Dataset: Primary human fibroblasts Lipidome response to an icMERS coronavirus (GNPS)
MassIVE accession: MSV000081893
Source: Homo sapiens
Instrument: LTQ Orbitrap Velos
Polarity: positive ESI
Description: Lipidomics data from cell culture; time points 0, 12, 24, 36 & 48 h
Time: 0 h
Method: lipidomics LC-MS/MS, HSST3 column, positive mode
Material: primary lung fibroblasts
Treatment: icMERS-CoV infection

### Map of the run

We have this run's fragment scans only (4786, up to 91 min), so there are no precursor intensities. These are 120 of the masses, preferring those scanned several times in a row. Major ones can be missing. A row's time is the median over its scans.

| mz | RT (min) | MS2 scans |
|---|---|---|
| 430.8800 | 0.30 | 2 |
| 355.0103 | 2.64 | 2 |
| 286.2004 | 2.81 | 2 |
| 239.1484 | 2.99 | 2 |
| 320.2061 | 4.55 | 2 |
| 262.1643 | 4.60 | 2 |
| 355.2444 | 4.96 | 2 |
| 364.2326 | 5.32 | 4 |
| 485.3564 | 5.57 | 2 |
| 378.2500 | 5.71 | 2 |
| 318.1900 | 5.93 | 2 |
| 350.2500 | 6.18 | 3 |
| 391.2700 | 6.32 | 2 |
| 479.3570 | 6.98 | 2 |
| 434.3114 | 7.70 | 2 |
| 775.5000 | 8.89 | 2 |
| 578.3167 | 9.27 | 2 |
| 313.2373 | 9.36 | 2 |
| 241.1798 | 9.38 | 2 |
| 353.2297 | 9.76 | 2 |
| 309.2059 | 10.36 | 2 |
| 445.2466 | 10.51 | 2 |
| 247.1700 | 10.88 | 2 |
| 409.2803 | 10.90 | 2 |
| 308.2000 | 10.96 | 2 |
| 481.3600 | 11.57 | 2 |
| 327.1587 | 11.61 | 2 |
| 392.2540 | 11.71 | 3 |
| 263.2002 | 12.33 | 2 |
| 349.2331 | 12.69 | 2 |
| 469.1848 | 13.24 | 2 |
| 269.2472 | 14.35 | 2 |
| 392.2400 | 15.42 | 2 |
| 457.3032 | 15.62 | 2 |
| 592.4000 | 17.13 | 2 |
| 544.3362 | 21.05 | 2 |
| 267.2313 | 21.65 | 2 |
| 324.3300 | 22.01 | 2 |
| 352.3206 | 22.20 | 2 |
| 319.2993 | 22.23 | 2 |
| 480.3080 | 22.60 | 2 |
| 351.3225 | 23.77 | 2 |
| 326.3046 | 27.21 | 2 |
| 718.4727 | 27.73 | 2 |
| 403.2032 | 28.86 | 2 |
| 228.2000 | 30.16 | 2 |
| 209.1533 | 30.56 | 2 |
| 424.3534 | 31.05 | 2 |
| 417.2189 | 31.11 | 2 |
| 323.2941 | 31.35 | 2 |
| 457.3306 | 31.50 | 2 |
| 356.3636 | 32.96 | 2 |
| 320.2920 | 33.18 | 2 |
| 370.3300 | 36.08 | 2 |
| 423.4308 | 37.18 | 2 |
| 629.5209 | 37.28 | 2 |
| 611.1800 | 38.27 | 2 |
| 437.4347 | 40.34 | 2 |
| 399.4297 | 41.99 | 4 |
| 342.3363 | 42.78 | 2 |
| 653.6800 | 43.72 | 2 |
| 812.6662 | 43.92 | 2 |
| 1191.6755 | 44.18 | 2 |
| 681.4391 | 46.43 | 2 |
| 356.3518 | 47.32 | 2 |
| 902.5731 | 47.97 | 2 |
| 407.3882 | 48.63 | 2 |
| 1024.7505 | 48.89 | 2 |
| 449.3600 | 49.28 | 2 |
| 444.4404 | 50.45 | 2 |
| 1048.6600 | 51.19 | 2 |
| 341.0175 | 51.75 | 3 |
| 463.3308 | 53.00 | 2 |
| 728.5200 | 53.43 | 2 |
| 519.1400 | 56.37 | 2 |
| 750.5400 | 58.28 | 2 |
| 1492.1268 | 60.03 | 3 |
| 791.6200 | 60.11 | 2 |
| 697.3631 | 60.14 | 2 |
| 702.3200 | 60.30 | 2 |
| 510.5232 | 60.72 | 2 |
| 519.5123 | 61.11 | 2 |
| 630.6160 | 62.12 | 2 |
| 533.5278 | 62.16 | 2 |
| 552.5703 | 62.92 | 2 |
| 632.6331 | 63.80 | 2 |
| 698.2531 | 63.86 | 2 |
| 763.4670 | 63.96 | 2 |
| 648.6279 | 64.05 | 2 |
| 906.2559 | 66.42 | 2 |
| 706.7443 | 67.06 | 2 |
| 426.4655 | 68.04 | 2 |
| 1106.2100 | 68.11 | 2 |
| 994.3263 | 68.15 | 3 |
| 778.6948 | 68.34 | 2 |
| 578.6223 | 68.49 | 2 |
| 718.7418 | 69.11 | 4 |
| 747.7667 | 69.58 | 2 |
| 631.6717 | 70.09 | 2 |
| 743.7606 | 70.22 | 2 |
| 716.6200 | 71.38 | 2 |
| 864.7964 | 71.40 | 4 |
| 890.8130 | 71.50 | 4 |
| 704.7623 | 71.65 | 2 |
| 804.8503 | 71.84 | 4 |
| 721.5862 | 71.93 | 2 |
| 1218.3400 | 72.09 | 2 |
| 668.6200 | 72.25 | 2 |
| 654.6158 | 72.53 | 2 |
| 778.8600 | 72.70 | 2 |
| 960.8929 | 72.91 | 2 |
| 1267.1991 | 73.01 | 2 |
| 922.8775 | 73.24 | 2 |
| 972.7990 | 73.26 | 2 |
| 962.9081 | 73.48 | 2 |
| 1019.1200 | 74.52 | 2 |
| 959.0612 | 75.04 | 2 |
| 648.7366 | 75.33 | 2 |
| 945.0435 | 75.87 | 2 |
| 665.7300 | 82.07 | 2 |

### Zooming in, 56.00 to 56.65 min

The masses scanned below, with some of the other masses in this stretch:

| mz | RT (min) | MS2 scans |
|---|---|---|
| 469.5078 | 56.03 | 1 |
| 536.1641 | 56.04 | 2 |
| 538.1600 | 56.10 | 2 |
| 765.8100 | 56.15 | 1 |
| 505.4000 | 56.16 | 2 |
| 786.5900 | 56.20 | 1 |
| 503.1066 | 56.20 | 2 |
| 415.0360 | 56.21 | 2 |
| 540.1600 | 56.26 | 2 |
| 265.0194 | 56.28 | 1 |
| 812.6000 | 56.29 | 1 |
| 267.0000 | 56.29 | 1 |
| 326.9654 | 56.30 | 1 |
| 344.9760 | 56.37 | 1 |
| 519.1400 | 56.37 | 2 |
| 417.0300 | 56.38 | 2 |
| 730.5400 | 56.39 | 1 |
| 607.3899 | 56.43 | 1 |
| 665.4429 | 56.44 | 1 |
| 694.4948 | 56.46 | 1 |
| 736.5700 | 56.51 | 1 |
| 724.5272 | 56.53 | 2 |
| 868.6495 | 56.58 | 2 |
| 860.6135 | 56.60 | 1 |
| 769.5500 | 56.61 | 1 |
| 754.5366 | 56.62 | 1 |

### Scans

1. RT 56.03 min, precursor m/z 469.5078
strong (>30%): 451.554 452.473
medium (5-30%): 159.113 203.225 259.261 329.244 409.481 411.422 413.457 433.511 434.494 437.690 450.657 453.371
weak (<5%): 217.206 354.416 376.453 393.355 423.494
Best ion formula, uncertain: C30H65N2O+. This scan alone may not settle the call.

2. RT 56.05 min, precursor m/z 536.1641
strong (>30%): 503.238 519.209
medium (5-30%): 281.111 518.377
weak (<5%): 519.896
Likely siloxane background ion. This scan alone may not settle the call.

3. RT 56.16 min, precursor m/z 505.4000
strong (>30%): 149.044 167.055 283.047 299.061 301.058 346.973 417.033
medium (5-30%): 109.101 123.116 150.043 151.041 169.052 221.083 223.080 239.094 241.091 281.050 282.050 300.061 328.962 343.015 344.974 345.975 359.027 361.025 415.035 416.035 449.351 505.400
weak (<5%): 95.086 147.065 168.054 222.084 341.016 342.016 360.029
Small ions: 123.116 C9H15+, 109.101 C8H13+. Formula: undetermined. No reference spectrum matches.

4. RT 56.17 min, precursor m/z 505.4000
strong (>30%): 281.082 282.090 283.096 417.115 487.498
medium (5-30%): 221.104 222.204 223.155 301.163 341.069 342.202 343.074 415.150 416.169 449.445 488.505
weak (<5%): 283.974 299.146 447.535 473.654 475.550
Likely siloxane background ion. This scan alone may not settle the call.

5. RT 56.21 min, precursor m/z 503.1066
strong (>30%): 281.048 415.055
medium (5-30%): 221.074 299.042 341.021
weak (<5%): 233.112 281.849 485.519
Likely nickel adduct ion: NiC15H31N3O10S+.

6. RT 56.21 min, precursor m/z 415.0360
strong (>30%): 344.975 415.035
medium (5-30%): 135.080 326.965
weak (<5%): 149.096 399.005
Likely inorganic or metal-containing ion. This scan alone may not settle the call.

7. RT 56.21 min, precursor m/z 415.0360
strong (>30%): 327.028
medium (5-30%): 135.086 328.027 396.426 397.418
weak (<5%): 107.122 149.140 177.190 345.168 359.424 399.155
Likely inorganic or metal-containing ion. This scan alone may not settle the call.

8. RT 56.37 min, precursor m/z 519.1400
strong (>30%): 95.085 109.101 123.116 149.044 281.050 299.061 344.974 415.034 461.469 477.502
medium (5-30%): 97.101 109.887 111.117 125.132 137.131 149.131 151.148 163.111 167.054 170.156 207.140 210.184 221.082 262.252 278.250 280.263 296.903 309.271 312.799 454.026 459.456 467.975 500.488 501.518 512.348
Small ions: 151.148 C11H19+, 125.132 C9H17+, 123.116 C9H15+, 111.117 C8H15+, 109.101 C8H13+, 97.101 C7H13+, 95.085 C7H11+. Formula: undetermined. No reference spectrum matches.

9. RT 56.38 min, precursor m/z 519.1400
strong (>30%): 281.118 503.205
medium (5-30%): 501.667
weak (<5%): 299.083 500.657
Likely siloxane background ion. This scan alone may not settle the call.

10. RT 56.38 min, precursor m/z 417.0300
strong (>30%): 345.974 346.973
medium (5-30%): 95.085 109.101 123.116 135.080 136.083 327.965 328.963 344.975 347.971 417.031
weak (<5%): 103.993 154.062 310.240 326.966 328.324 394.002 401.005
Likely inorganic or metal-containing ion.

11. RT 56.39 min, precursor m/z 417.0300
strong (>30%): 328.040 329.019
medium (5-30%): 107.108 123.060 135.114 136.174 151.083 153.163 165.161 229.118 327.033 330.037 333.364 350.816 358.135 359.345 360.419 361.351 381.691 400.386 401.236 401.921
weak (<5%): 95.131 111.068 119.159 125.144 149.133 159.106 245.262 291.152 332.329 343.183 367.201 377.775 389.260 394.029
Likely inorganic or metal-containing ion. This scan alone may not settle the call.

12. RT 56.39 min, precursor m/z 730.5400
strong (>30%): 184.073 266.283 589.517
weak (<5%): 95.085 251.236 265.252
Ion formula C40H77NO8P+; adduct and structure open. Class: Glycerophospholipids.
Fragment ions:
m/z 589.517 C38H69O4+
m/z 266.283 C18H36N+
m/z 265.252 C18H33O+
m/z 184.073 C5H15NO4P+

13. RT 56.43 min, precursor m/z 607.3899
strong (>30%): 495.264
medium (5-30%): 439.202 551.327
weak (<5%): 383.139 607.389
Ion C38H56O4P+, likely [M+H]+ of C38H55O4P; structure open. Class: Organic phosphoric acids and derivatives.
Candidates for C38H55O4P [M+H]+, with the chance of each:
CC(C)(C)c1ccc(OP(=O)(Oc2ccc(C(C)(C)C)cc2C(C)(C)C)Oc2ccc(C(C)(C)C)cc2C(C)(C)C)cc1 (in silico): 0.16
(2-tert-butylphenyl) bis(2,4-ditert-butylphenyl) phosphate, CC(C)(C)c1ccc(OP(=O)(Oc2ccccc2C(C)(C)C)Oc2ccc(C(C)(C)C)cc2C(C)(C)C)c(C(C)(C)C)c1: 0.04
something else: 0.80
Fragment ions:
m/z 607.389 precursor
m/z 551.327 C34H48O4P+
m/z 495.264 C30H40O4P+
m/z 439.202 C26H32O4P+

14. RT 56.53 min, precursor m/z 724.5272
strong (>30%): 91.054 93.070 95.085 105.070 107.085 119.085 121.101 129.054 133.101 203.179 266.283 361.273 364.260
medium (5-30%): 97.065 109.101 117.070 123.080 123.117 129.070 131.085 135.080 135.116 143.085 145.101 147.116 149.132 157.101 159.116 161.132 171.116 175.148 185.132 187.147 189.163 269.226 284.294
Ion formula C41H75NO7P+; adduct and structure open. Class: Glycerophospholipids.
Fragment ions:
m/z 361.273 C23H37O3+
m/z 284.294 C18H38NO+
m/z 269.226 C20H29+
m/z 266.283 C18H36N+
m/z 203.179 C15H23+
m/z 189.163 C14H21+
m/z 187.147 C14H19+
m/z 185.132 C14H17+
m/z 175.148 C13H19+
m/z 171.116 C13H15+
m/z 161.132 C12H17+
m/z 159.116 C12H15+
m/z 157.101 C12H13+
m/z 149.132 C11H17+
m/z 147.116 C11H15+
m/z 145.101 C11H13+
m/z 143.085 C11H11+
m/z 135.116 C10H15+
m/z 135.080 C9H11O+
m/z 133.101 C10H13+
m/z 131.085 C10H11+
m/z 129.070 C10H9+
m/z 129.054 C6H9O3+
m/z 123.117 C9H15+
m/z 123.080 C8H11O+
m/z 121.101 C9H13+
m/z 119.085 C9H11+
m/z 117.070 C9H9+
m/z 109.101 C8H13+
m/z 107.085 C8H11+
m/z 105.070 C8H9+
m/z 97.065 C6H9O+
m/z 95.085 C7H11+
m/z 93.070 C7H9+
m/z 91.054 C7H7+

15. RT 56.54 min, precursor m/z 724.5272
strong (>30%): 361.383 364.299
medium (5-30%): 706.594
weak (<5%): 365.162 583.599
Ion C41H75NO7P+, likely [M+H-H2O]+ of C41H76NO8P; structure open.
Fragment ions:
m/z 361.383 C26H49+

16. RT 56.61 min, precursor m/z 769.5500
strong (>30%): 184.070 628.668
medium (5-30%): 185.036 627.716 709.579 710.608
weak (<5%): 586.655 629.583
Best ion formula, uncertain: C42H78N2O8P+. Some main peaks are unassigned, so the spectrum may be mixed.

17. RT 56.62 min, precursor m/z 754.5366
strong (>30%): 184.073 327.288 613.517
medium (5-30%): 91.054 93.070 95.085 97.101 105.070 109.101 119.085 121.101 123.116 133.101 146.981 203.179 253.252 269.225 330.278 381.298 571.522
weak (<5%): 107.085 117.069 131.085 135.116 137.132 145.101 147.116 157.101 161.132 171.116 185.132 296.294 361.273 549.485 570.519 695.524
Ion formula C42H77NO8P+; adduct and structure open. Class: Glycerophospholipids.
Fragment ions:
m/z 613.517 C40H69O4+
m/z 571.522 C35H72O3P+
m/z 549.485 C35H65O4+
m/z 381.298 C23H41O4+
m/z 361.273 C23H37O3+
m/z 330.278 C22H36NO+
m/z 327.288 C20H39O3+
m/z 269.225 C20H29+
m/z 253.252 C17H33O+
m/z 203.179 C15H23+
m/z 184.073 C5H15NO4P+
m/z 147.116 C11H15+
m/z 133.101 C10H13+
m/z 131.085 C10H11+
m/z 123.116 C9H15+
m/z 121.101 C9H13+
m/z 119.085 C9H11+
m/z 117.069 C9H9+
m/z 109.101 C8H13+
m/z 105.070 C8H9+
m/z 97.101 C7H13+
m/z 95.085 C7H11+
m/z 93.070 C7H9+
m/z 91.054 C7H7+

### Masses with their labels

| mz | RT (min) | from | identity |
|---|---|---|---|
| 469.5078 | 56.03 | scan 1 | tentatively C30H65N2O+ |
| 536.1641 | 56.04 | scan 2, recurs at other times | probably a siloxane background ion (perhaps background, or a peak's tail) |
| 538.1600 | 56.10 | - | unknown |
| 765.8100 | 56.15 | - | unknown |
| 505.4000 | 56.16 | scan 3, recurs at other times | unknown (perhaps background, or a peak's tail) |
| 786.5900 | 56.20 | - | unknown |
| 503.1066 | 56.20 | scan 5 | probably a nickel adduct ion |
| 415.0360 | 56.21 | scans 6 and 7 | probably an inorganic or metal-containing ion |
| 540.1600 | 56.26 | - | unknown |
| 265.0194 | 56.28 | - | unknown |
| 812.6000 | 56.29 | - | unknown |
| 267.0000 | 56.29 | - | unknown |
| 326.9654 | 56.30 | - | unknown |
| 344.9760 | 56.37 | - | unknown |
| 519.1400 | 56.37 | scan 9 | probably a siloxane background ion |
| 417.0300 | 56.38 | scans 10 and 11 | probably an inorganic or metal-containing ion |
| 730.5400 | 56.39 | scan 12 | C40H77NO8P+ |
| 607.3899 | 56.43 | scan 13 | probably C38H55O4P [M+H]+ |
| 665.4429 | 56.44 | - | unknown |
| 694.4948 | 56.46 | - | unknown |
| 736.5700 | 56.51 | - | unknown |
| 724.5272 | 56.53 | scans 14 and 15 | probably C41H76NO8P [M+H-H2O]+ |
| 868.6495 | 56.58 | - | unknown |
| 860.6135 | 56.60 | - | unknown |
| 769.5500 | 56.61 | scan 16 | tentatively C42H78N2O8P+ (the spectrum may be mixed) |
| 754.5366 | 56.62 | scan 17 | C42H77NO8P+ |